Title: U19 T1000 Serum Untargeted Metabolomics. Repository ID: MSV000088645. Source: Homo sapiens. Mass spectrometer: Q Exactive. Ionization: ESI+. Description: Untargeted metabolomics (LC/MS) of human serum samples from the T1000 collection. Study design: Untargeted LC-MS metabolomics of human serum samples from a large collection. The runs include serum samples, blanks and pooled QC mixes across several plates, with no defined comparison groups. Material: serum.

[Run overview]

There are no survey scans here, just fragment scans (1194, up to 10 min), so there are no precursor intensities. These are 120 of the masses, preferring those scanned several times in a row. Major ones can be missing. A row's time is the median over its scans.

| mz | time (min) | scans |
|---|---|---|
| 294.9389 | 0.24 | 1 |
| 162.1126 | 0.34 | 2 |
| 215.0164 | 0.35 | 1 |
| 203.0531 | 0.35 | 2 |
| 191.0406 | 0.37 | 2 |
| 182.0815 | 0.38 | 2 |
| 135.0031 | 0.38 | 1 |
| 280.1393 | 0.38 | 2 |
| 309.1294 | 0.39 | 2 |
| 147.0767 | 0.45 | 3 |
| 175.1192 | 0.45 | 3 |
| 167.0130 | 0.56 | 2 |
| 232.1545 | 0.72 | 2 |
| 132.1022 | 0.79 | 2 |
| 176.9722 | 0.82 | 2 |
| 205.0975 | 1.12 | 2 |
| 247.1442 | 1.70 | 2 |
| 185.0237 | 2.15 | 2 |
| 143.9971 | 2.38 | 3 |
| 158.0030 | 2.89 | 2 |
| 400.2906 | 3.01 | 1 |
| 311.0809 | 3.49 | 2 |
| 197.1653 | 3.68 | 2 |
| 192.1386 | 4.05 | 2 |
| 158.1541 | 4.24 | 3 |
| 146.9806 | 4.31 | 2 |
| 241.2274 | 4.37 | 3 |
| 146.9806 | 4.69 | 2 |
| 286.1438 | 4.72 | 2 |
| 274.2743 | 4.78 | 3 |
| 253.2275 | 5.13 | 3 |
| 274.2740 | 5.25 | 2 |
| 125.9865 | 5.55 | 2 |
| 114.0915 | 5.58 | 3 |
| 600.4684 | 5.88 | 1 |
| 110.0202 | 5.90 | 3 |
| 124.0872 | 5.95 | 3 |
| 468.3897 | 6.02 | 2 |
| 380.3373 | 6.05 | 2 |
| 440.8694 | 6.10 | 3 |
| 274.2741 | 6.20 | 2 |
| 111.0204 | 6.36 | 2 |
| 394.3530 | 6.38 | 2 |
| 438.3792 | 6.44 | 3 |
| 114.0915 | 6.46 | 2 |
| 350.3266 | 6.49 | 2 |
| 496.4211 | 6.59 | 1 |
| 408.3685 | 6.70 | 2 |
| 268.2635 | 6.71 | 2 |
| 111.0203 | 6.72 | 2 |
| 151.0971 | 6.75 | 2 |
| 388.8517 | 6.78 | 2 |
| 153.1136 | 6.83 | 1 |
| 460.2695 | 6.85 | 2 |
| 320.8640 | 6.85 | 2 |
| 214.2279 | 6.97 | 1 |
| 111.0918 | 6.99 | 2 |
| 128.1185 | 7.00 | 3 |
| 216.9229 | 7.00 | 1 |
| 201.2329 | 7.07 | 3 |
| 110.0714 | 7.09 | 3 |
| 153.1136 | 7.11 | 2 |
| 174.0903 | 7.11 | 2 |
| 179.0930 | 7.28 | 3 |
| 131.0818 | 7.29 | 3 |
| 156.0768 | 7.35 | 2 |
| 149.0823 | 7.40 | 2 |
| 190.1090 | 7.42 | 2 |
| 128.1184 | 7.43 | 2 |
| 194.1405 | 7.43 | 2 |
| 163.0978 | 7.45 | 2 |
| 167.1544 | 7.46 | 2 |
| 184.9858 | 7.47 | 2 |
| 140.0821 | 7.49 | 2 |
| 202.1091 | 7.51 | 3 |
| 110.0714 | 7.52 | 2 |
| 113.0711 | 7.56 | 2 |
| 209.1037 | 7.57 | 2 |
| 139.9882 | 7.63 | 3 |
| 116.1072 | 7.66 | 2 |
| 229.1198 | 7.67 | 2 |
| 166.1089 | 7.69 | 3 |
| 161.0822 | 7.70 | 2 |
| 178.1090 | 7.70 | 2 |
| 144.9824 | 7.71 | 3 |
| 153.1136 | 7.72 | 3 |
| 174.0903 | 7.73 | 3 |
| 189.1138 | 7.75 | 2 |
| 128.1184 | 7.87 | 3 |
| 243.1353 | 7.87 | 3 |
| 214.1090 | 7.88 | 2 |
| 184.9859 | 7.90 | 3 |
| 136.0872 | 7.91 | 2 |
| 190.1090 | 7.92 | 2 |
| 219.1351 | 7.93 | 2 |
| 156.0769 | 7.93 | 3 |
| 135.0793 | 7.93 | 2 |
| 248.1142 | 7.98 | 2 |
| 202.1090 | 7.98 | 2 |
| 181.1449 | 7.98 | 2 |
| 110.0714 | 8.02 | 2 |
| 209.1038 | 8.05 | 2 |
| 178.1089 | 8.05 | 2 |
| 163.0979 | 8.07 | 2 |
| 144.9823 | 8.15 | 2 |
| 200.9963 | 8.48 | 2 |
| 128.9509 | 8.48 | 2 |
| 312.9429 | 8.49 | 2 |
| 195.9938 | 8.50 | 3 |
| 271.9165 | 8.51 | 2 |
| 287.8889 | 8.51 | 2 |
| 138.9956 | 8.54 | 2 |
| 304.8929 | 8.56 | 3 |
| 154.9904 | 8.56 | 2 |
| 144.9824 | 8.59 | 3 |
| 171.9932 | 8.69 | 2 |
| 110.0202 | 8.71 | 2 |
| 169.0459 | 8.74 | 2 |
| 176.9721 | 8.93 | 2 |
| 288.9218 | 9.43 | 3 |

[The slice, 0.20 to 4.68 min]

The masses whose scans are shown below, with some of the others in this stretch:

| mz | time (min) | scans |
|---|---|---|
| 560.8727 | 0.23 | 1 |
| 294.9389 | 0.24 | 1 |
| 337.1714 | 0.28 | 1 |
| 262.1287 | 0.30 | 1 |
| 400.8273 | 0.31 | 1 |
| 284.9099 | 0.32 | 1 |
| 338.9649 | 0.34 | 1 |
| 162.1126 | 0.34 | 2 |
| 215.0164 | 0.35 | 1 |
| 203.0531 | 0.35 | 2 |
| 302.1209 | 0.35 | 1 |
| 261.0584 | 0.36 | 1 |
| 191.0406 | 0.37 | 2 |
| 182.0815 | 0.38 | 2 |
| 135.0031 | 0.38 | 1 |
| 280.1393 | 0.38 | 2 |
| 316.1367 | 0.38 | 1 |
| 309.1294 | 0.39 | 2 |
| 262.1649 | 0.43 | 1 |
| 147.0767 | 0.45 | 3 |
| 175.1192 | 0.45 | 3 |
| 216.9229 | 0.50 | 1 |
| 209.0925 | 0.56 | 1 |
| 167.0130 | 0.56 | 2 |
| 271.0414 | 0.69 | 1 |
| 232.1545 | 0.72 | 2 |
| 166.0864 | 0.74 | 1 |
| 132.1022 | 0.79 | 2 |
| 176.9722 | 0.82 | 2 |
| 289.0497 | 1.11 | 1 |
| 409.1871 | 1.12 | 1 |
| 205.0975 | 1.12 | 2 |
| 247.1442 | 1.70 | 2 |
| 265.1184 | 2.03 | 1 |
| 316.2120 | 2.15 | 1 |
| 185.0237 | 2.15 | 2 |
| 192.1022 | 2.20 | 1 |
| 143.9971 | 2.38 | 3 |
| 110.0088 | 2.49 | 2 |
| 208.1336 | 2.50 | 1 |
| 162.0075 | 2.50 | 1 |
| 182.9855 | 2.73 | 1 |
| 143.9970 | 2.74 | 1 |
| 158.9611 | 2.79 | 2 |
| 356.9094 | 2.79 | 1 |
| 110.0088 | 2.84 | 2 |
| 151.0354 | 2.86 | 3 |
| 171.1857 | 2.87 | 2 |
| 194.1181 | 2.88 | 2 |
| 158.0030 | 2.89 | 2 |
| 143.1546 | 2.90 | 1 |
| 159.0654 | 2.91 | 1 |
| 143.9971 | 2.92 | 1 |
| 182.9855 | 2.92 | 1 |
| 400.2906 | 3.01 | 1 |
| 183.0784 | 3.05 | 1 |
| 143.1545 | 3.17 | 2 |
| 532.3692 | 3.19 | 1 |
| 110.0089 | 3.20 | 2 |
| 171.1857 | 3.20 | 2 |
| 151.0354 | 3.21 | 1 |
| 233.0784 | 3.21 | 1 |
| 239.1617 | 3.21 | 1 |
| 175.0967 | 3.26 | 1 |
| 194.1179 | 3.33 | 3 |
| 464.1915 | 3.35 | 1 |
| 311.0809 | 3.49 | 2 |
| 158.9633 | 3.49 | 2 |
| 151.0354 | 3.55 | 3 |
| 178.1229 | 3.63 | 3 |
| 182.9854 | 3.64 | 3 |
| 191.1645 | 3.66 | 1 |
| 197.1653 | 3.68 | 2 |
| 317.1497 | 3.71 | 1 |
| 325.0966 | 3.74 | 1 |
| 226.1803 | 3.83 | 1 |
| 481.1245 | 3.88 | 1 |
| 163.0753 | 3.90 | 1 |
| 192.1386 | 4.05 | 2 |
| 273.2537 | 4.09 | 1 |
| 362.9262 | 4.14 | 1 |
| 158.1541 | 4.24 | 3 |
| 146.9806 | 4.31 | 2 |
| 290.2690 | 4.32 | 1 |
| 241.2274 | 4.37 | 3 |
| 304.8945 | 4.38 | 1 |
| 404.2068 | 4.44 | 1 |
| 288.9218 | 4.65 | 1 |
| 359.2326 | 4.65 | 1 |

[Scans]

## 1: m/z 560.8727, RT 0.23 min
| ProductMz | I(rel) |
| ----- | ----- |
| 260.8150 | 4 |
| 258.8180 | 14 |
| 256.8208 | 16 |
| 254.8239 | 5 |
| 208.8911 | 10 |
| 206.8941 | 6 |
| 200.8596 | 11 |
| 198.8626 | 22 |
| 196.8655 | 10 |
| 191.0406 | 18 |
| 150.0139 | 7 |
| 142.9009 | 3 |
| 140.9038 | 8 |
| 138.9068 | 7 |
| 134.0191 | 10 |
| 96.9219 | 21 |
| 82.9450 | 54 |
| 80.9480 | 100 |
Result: Likely inorganic or metal-containing ion. Confidence 0.80.

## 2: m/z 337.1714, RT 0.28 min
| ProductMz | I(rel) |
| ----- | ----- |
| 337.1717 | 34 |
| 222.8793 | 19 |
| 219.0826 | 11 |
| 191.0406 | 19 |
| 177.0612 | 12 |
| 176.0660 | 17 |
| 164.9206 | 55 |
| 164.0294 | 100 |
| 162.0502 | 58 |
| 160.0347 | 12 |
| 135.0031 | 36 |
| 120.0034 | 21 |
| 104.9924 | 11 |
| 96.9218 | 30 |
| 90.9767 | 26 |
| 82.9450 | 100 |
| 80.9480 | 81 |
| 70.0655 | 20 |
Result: By mass alone: 70.0655 C4H8N+.

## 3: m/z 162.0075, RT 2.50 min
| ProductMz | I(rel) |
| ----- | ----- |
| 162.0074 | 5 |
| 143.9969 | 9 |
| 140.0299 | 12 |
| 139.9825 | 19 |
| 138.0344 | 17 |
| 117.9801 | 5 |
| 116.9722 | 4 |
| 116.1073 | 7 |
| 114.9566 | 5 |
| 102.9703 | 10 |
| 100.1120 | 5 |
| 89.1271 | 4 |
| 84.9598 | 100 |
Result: Likely inorganic or metal-containing ion. Confidence 0.80.

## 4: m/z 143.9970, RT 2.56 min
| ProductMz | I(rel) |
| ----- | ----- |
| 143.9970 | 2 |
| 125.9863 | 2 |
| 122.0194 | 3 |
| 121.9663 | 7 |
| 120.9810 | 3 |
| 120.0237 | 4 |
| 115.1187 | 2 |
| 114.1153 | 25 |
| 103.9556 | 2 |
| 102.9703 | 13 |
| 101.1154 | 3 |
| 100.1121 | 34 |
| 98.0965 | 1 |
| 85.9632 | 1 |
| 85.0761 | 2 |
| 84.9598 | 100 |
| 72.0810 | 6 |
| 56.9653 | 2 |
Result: No confident match or formula.

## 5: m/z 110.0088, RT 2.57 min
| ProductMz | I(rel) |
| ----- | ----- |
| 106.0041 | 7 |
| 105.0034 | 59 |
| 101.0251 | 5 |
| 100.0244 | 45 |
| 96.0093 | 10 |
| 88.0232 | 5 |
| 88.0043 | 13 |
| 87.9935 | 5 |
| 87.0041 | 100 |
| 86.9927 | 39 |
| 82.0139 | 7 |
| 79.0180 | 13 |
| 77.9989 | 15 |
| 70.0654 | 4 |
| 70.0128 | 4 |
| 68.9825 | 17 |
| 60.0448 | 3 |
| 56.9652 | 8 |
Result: Likely magnesium adduct ion: MgC3H4NO2+. Confidence 0.94.

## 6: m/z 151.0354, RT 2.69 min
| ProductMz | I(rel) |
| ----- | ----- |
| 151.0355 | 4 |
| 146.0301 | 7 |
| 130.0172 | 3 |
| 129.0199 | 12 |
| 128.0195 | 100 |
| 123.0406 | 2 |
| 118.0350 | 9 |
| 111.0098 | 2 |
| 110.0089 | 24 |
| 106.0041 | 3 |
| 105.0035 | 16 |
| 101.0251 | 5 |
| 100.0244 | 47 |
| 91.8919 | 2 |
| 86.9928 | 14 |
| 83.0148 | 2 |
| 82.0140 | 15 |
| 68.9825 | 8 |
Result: Likely magnesium adduct ion: MgC5H7N2O2+. Confidence 0.79.

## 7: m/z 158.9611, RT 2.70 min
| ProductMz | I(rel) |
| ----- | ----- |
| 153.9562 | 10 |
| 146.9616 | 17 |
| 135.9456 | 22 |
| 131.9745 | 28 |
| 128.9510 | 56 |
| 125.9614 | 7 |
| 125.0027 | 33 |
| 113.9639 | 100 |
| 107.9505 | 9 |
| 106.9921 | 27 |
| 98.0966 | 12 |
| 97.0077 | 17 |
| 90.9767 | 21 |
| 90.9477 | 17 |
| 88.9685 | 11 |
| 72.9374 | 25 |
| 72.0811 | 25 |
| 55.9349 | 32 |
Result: Likely inorganic or metal-containing ion. Confidence 0.80.

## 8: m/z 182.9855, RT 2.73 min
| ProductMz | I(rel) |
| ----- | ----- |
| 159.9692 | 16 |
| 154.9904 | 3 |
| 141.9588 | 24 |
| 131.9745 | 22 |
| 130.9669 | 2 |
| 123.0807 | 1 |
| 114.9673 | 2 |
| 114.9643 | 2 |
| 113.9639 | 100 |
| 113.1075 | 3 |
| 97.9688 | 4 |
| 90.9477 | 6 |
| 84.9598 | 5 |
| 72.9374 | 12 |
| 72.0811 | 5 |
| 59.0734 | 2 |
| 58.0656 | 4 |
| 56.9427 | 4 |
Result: Likely inorganic or metal-containing ion. Confidence 0.80.

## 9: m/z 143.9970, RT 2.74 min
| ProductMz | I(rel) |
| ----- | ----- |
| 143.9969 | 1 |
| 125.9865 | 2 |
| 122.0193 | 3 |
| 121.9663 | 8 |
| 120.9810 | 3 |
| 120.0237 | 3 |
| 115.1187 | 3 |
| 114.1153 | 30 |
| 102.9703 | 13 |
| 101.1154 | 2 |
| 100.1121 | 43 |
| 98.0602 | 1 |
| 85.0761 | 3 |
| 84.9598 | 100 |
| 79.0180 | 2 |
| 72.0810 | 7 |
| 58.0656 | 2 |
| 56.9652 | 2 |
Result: Unknown.

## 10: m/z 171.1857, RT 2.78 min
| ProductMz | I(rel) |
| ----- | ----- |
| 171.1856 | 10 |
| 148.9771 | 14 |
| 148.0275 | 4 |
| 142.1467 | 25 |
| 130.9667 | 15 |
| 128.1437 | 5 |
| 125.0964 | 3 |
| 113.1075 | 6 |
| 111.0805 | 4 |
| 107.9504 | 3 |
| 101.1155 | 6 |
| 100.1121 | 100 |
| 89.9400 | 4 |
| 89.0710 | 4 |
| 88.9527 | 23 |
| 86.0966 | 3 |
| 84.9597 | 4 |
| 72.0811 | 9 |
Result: Ion C10H23N2+, likely [M+H]+ of C10H22N2; structure open. Confidence 0.86.
Fragment ions:
- m/z 171.1856 precursor
- m/z 128.1437 C8H18N+ (loss of C2H5N)
- m/z 113.1075 C6H13N2+ (loss of C4H10)
- m/z 100.1121 C6H14N+ (loss of C4H9N)
- m/z 72.0811 C4H10N+ (loss of C6H13N)

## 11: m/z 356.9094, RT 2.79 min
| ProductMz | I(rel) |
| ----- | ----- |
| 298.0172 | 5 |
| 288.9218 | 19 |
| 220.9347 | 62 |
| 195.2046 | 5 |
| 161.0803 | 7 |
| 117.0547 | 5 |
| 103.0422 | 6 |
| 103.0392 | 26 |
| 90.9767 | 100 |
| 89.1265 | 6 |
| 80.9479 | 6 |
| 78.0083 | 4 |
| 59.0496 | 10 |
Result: By mass alone: 117.0547 C5H9O3+, 103.0392 C4H7O3+, 59.0496 C3H7O+.

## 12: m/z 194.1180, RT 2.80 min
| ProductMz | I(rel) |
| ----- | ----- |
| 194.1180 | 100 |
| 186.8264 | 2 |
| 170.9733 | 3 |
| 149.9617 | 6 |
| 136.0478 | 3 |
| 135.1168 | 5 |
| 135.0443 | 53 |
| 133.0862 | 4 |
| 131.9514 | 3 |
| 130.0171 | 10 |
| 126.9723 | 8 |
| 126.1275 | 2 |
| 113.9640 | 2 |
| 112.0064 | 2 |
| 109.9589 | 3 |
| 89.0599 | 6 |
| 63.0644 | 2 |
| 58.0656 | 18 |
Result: Tentative composition C11H16NO2+. Confidence 0.62.
Possible structures (probability):
- (3-carboxyphenyl)methyl-trimethylazanium, C[N+](C)(C)Cc1cccc(C(=O)O)c1 as [M]+ 34%
- (4-carboxyphenyl)methyl-trimethylazanium, C[N+](C)(C)Cc1ccc(C(=O)O)cc1 as [M]+ 12%
- 1,3-Benzodioxolylbutanamine, CCC(N)Cc1ccc2c(c1)OCO2 as [M+H]+ 5%
- something else 49%
Fragment ions:
- m/z 194.1180 precursor
- m/z 135.1168 C10H15+ (loss of CHNO2)
- m/z 135.0443 C8H7O2+ (loss of C3H9N)
- m/z 58.0656 C3H8N+

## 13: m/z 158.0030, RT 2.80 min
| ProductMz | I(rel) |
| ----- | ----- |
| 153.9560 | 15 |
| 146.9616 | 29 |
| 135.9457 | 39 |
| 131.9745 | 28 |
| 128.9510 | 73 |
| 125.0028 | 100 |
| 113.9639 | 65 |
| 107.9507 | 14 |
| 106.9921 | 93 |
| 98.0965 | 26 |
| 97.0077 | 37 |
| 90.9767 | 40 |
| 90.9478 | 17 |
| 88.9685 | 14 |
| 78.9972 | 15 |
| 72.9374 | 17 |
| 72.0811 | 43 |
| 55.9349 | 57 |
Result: Likely inorganic or metal-containing ion. This scan alone may not settle the call. Confidence 0.78.

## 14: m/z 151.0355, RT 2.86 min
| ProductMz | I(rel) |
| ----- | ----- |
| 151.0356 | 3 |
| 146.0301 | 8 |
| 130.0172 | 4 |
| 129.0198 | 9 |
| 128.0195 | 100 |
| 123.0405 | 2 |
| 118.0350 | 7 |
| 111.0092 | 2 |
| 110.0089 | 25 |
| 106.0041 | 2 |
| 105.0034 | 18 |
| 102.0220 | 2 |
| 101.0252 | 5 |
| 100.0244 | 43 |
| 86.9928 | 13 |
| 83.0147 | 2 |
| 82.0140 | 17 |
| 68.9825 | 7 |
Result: Likely magnesium adduct ion: MgC5H7N2O2+. Confidence 0.79.

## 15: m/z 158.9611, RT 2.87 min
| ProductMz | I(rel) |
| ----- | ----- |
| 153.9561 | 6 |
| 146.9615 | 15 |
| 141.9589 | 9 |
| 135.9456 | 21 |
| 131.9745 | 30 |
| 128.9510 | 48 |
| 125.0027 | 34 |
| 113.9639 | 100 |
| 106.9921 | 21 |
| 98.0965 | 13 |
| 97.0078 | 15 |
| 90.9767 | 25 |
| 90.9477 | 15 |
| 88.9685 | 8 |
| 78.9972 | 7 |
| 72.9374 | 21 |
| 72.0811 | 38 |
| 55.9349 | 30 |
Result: Likely inorganic or metal-containing ion. Confidence 0.80.

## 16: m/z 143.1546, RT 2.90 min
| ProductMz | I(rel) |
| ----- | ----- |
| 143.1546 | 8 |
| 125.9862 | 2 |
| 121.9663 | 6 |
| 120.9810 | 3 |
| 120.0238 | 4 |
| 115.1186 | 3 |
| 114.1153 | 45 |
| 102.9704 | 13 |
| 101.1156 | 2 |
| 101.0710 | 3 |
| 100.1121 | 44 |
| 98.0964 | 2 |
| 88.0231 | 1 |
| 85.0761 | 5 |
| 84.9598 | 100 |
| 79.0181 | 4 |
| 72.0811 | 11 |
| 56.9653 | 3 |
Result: Ion C8H19N2+, likely [M+H]+ of C8H18N2; structure open. Much of the strong signal is not assigned to this ion.

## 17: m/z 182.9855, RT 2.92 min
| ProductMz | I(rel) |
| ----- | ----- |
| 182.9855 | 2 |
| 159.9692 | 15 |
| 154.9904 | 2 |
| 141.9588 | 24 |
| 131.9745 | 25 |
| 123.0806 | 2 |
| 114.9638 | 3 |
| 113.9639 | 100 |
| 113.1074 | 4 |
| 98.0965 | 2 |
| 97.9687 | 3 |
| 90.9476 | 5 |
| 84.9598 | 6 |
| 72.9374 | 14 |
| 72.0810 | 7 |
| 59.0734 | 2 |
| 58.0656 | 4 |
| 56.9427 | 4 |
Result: Likely inorganic or metal-containing ion. Confidence 0.80.

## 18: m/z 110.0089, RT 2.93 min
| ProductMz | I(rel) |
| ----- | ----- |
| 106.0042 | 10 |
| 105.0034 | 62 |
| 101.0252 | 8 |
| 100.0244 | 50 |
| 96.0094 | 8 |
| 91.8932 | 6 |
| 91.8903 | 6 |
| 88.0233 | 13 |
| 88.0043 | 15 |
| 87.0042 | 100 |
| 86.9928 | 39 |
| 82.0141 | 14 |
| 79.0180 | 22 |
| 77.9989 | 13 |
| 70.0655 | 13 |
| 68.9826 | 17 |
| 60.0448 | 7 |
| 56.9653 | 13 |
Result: Likely magnesium adduct ion: MgC3H4NO2+. Confidence 0.94.

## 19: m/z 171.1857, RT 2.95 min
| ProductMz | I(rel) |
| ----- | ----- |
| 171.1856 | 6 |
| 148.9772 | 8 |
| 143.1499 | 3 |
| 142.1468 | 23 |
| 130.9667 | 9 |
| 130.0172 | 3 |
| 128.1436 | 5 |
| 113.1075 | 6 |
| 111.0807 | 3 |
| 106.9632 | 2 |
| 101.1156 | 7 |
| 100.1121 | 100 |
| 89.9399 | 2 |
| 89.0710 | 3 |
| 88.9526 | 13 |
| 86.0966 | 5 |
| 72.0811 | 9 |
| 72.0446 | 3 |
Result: Ion C10H23N2+, likely [M+H]+ of C10H22N2; structure open. Confidence 0.88.
Possible structures for C10H22N2 [M+H]+ (probability):
- N,N,N',N'-tetraethylethene-1,2-diamine, CCN(C=CN(CC)CC)CC 17%
- something else 83%
Fragment ions:
- m/z 171.1856 precursor
- m/z 128.1436 C8H18N+ (loss of C2H5N)
- m/z 113.1075 C6H13N2+ (loss of C4H10)
- m/z 100.1121 C6H14N+ (loss of C4H9N)
- m/z 86.0966 C5H12N+ (loss of C5H11N)
- m/z 72.0811 C4H10N+ (loss of C6H13N)

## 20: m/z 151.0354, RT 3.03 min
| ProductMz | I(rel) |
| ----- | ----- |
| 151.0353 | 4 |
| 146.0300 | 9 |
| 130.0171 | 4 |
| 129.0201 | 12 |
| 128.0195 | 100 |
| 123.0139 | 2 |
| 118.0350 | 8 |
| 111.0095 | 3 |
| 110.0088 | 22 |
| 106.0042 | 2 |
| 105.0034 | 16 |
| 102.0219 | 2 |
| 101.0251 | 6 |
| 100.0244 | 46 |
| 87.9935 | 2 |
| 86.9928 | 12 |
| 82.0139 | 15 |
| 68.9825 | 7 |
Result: Likely magnesium adduct ion: MgC5H7N2O2+. Confidence 0.79.

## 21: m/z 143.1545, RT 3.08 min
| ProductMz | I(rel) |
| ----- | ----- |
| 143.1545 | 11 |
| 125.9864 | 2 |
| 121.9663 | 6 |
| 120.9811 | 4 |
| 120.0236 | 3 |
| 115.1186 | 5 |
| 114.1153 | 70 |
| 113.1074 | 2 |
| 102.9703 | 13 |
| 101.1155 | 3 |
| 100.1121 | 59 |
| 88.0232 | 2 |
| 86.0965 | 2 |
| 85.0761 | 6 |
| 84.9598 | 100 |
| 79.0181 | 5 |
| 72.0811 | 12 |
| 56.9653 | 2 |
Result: Ion C8H19N2+, likely [M+H]+ of C8H18N2; structure open. Confidence 0.75.
Fragment ions:
- m/z 143.1545 precursor
- m/z 100.1121 C6H14N+ (loss of C2H5N)
- m/z 85.0761 C4H9N2+ (loss of C4H10)
- m/z 72.0811 C4H10N+ (loss of C4H9N)

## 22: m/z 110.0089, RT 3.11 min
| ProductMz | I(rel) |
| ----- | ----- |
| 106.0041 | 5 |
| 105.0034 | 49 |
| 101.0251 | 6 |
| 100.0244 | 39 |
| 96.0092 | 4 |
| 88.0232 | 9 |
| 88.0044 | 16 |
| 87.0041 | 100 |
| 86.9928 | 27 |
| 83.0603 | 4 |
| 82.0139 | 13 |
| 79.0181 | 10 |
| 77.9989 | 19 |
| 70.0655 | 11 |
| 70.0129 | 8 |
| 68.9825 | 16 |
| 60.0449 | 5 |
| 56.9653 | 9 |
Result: Likely magnesium adduct ion: MgC3H4NO2+. Confidence 0.94.

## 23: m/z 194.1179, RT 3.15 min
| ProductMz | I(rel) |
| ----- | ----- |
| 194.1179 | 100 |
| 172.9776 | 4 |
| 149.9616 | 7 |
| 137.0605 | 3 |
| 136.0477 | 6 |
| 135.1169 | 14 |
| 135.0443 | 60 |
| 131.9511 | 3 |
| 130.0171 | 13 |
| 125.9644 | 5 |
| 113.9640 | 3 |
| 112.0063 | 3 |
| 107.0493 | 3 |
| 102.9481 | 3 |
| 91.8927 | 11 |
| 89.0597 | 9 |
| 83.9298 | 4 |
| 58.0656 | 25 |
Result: Tentative composition C11H16NO2+. Confidence 0.62.
Possible structures (probability):
- (3-carboxyphenyl)methyl-trimethylazanium, C[N+](C)(C)Cc1cccc(C(=O)O)c1 as [M]+ 34%
- (4-carboxyphenyl)methyl-trimethylazanium, C[N+](C)(C)Cc1ccc(C(=O)O)cc1 as [M]+ 12%
- 1,3-Benzodioxolylbutanamine, CCC(N)Cc1ccc2c(c1)OCO2 as [M+H]+ 5%
- something else 49%
Fragment ions:
- m/z 194.1179 precursor
- m/z 137.0605 C8H9O2+ (loss of C3H7N)
- m/z 135.1169 C10H15+ (loss of CHNO2)
- m/z 135.0443 C8H7O2+ (loss of C3H9N)
- m/z 107.0493 C7H7O+ (loss of C4H9NO)
- m/z 58.0656 C3H8N+

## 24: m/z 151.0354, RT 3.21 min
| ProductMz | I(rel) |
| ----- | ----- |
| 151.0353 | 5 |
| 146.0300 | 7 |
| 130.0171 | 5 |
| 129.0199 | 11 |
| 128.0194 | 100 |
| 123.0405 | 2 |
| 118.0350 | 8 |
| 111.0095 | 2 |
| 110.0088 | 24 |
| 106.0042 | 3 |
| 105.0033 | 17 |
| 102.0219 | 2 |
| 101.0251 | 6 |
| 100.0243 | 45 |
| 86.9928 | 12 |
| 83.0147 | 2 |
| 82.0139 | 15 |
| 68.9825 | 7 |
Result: Likely magnesium adduct ion: MgC5H7N2O2+. Confidence 0.79.

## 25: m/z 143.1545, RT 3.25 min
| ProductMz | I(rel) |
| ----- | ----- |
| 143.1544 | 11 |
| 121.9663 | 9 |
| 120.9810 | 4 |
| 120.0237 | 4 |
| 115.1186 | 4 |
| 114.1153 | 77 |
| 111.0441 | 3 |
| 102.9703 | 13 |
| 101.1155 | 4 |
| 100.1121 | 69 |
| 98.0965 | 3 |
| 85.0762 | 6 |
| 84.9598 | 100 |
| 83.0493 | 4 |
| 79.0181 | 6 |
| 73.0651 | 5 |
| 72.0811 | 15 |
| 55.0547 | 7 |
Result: Ion C8H19N2+, likely [M+H]+ of C8H18N2; structure open. Confidence 0.75.
Fragment ions:
- m/z 143.1544 precursor
- m/z 100.1121 C6H14N+ (loss of C2H5N)
- m/z 85.0762 C4H9N2+ (loss of C4H10)
- m/z 72.0811 C4H10N+ (loss of C4H9N)
- m/z 55.0547 C4H7+ (loss of C4H12N2)

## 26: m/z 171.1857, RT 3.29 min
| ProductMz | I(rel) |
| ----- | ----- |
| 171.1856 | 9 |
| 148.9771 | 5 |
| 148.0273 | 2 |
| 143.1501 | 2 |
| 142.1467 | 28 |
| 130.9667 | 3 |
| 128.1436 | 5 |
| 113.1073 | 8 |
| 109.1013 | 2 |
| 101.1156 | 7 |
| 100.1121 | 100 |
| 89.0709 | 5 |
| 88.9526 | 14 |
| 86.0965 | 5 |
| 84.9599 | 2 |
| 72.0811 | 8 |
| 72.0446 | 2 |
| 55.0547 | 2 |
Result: Ion C10H23N2+, likely [M+H]+ of C10H22N2; structure open. Confidence 0.89.
Possible structures for C10H22N2 [M+H]+ (probability):
- N,N,N',N'-tetraethylethene-1,2-diamine, CCN(C=CN(CC)CC)CC 17%
- something else 83%
Fragment ions:
- m/z 171.1856 precursor
- m/z 128.1436 C8H18N+ (loss of C2H5N)
- m/z 113.1073 C6H13N2+ (loss of C4H10)
- m/z 100.1121 C6H14N+ (loss of C4H9N)
- m/z 86.0965 C5H12N+ (loss of C5H11N)
- m/z 72.0811 C4H10N+ (loss of C6H13N)

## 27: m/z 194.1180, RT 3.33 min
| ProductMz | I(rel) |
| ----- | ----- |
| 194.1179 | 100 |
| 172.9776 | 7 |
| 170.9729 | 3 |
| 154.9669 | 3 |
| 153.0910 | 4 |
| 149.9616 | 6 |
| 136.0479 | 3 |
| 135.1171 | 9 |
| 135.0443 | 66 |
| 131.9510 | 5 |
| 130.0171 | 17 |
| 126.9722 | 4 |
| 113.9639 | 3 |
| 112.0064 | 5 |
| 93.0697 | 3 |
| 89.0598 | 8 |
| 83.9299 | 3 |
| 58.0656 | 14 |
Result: Tentative composition C11H16NO2+. Confidence 0.62.
Possible structures (probability):
- (3-carboxyphenyl)methyl-trimethylazanium, C[N+](C)(C)Cc1cccc(C(=O)O)c1 as [M]+ 34%
- (4-carboxyphenyl)methyl-trimethylazanium, C[N+](C)(C)Cc1ccc(C(=O)O)cc1 as [M]+ 12%
- 1,3-Benzodioxolylbutanamine, CCC(N)Cc1ccc2c(c1)OCO2 as [M+H]+ 5%
- something else 49%
Fragment ions:
- m/z 194.1179 precursor
- m/z 153.0910 C9H13O2+ (loss of C2H3N)
- m/z 135.1171 C10H15+ (loss of CHNO2)
- m/z 135.0443 C8H7O2+ (loss of C3H9N)
- m/z 93.0697 C7H9+
- m/z 58.0656 C3H8N+

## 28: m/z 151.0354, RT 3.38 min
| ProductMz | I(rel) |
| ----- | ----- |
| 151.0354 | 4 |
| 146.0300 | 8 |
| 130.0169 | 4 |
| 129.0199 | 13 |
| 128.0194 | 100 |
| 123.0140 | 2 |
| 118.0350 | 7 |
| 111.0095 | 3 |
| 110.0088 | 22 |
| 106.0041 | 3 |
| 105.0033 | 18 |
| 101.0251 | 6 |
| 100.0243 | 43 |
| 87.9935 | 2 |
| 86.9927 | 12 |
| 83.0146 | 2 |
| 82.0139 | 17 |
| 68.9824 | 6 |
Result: Likely magnesium adduct ion: MgC5H7N2O2+. Confidence 0.79.

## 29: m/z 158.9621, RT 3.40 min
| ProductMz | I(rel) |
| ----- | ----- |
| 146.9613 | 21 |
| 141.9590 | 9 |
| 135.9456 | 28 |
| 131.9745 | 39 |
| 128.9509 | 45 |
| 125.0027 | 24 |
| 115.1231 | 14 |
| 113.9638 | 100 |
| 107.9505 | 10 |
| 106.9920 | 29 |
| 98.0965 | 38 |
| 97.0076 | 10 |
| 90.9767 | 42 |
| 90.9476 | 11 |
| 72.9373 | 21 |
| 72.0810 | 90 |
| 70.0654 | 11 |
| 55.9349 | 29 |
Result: Likely salt cluster ion. Confidence 0.80.

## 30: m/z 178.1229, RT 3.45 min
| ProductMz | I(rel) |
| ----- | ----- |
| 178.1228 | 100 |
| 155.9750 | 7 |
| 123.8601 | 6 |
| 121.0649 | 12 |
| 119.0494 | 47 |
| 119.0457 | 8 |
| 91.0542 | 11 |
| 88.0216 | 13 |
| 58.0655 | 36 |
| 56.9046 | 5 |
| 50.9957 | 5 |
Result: Ion C11H16NO+, likely [M+H]+ of C11H15NO; structure open. Confidence 0.85.
Possible structures for C11H17NO2 [M+H-H2O]+ (probability):
- p-hydroxymexiletine, Cc1cc(O)cc(C)c1OCC(C)N 12%
- [2-(2-Aminopropoxy)-3-methylphenyl]methanol, Cc1cccc(CO)c1OCC(C)N 5%
- something else 83%
Fragment ions:
- m/z 178.1228 precursor
- m/z 121.0649 C8H9O+ (loss of C3H7N)
- m/z 119.0494 C8H7O+ (loss of C3H9N)
- m/z 91.0542 C7H7+ (loss of C4H9NO)
- m/z 58.0655 C3H8N+

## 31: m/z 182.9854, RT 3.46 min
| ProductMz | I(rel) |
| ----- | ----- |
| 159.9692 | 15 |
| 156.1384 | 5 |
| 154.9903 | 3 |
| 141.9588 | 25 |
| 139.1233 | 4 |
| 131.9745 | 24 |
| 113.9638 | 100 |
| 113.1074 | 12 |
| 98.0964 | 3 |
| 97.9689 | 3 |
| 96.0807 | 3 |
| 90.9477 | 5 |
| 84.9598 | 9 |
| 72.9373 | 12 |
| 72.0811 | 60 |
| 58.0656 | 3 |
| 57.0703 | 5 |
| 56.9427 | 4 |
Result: Likely iron adduct ion: FeC5H7N2O2+. Confidence 0.82.

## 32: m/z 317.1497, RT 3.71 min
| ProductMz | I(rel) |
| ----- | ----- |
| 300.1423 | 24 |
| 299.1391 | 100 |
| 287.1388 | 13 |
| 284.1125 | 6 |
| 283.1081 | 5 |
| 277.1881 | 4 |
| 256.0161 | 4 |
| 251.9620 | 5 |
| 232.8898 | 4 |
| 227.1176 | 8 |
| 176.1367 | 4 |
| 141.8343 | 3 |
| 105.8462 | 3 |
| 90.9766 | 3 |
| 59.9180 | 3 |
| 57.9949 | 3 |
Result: Tentative composition C17H21N2O4+. Confidence 0.53.
Fragment ions:
- m/z 299.1391 C17H19N2O3+ (loss of H2O)
- m/z 287.1388 C16H19N2O3+ (loss of CH2O)
- m/z 283.1081 C16H15N2O3+
- m/z 227.1176 C14H15N2O+ (loss of C3H6O3)

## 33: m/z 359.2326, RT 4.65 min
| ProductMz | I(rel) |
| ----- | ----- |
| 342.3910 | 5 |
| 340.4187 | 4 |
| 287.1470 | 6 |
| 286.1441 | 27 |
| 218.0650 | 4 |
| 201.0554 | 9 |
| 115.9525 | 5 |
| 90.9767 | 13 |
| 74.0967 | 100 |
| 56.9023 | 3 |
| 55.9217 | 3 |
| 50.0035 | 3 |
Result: Tentative composition C21H31N2O3+. Another ion of the same compound would help confirm this. Confidence 0.58.
Fragment ions:
- m/z 286.1441 C17H20NO3+ (loss of C4H11N)
- m/z 201.0554 C12H9O3+
- m/z 74.0967 C4H12N+

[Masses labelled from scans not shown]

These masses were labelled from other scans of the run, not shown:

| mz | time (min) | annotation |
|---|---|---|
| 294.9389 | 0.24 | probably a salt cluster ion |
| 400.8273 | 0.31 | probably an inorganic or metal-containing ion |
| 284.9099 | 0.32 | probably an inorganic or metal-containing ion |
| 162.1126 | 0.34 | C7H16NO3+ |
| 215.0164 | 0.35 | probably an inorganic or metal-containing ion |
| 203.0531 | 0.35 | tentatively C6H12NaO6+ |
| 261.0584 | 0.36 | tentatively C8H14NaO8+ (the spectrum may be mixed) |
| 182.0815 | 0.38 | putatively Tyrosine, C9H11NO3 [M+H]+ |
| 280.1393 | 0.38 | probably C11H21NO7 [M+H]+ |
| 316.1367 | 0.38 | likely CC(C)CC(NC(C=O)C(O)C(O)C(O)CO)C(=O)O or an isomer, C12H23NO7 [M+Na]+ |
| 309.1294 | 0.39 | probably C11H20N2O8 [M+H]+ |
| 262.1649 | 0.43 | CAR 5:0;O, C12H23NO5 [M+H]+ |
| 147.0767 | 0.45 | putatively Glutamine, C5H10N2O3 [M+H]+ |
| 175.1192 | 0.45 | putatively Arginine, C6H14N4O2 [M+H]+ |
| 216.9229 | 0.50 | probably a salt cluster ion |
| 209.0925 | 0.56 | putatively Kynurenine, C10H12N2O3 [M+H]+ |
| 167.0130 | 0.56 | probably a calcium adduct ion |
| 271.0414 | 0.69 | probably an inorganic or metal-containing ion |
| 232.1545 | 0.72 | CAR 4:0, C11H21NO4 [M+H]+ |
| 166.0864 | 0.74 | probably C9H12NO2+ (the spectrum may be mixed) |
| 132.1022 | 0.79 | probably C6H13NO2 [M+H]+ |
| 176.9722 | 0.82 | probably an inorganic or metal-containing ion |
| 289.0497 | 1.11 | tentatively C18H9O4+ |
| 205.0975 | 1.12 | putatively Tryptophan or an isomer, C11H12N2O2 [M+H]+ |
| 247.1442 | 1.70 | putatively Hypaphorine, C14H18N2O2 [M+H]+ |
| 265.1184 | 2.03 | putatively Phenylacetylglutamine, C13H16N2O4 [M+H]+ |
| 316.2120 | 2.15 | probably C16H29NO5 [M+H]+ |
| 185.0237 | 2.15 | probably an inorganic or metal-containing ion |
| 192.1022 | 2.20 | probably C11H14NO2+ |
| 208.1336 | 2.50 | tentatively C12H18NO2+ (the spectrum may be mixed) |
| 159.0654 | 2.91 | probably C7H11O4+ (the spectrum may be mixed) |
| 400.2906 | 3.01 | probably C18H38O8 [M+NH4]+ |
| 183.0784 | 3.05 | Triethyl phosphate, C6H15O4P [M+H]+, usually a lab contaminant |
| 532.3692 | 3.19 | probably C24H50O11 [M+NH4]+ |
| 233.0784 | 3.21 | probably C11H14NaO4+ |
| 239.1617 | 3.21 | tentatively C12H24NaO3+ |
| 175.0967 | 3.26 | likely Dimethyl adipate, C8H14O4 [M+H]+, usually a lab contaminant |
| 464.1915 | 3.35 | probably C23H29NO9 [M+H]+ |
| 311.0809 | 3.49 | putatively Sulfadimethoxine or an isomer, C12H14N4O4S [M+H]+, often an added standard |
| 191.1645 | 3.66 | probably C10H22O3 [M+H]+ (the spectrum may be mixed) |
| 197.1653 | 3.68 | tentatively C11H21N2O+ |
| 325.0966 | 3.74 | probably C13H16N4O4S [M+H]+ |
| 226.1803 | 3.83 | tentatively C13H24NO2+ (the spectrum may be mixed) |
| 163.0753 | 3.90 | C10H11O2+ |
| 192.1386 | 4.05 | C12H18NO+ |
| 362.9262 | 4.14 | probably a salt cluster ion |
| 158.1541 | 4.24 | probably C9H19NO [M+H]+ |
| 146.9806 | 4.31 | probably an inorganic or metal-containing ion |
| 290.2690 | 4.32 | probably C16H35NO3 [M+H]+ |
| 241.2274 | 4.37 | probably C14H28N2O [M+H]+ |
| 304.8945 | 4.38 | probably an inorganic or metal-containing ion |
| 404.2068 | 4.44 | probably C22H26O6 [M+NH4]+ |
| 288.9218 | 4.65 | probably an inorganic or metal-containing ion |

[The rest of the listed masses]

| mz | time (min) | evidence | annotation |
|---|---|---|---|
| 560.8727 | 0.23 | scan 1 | probably an inorganic or metal-containing ion |
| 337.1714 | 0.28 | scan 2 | unassigned |
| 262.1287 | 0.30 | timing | probably [M+H-H2O]+ of the molecule that gives 280.1393 (C11H21NO7) |
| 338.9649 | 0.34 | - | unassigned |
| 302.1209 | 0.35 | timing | probably [M+Na]+ of the molecule that gives 280.1393 (C11H21NO7) |
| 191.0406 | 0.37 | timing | probably [M+2Na-H]+ of the molecule that gives 147.0767 (putatively Glutamine) |
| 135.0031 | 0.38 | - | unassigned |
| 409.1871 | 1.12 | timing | probably [2M+H]+ of the molecule that gives 205.0975 (putatively Tryptophan or an isomer) |
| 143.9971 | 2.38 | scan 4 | unassigned |
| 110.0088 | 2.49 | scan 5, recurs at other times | probably a magnesium adduct ion (perhaps background, or a peak's tail) |
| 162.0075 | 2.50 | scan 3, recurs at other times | probably an inorganic or metal-containing ion (perhaps background, or a peak's tail) |
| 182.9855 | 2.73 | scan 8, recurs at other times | probably an inorganic or metal-containing ion (perhaps background, or a peak's tail) |
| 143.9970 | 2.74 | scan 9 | unassigned |
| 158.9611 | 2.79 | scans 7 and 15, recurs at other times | probably an inorganic or metal-containing ion (perhaps background, or a peak's tail) |
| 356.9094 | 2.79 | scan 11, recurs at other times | unassigned (perhaps background, or a peak's tail) |
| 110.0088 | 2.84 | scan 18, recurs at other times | probably a magnesium adduct ion (perhaps background, or a peak's tail) |
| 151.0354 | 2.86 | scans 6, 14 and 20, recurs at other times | probably a magnesium adduct ion (perhaps background, or a peak's tail) |
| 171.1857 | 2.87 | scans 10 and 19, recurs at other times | probably C10H22N2 [M+H]+ (perhaps background, or a peak's tail) |
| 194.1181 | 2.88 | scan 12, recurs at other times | tentatively C11H16NO2+ (perhaps background, or a peak's tail) |
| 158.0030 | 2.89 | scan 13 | probably an inorganic or metal-containing ion |
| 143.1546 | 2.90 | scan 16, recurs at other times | probably C8H18N2 [M+H]+ (the spectrum may be mixed) (perhaps background, or a peak's tail) |
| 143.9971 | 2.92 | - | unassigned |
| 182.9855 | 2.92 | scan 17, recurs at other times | probably an inorganic or metal-containing ion (perhaps background, or a peak's tail) |
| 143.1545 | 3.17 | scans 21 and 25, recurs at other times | probably C8H18N2 [M+H]+ (perhaps background, or a peak's tail) |
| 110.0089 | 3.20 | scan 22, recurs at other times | probably a magnesium adduct ion (perhaps background, or a peak's tail) |
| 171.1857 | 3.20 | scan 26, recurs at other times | probably C10H22N2 [M+H]+ (perhaps background, or a peak's tail) |
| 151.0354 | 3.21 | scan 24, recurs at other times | probably a magnesium adduct ion (perhaps background, or a peak's tail) |
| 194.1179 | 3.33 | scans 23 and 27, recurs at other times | tentatively C11H16NO2+ (perhaps background, or a peak's tail) |
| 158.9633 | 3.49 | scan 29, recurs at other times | probably a salt cluster ion (perhaps background, or a peak's tail) |
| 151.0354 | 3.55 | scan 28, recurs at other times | probably a magnesium adduct ion (perhaps background, or a peak's tail) |
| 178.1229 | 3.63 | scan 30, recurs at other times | probably C11H15NO [M+H]+ (perhaps background, or a peak's tail) |
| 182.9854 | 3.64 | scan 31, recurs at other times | probably an iron adduct ion (perhaps background, or a peak's tail) |
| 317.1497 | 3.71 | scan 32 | tentatively C17H21N2O4+ |
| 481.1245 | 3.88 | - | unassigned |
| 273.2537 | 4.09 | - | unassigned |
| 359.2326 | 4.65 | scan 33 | tentatively C21H31N2O3+ |

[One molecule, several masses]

- At 0.38 min, 3 masses probably come from one molecule, C11H21NO7: 280.1393 [M+H]+, 302.1209 [M+Na]+ and 262.1287 [M+H-H2O]+.
- At 0.45 min, 2 masses probably come from one molecule, putatively Glutamine (C5H10N2O3): 147.0767 [M+H]+ and 191.0406 [M+2Na-H]+.
- At 1.12 min, 2 masses probably come from one molecule, putatively Tryptophan or an isomer (C11H12N2O2): 205.0975 [M+H]+ and 409.1871 [2M+H]+.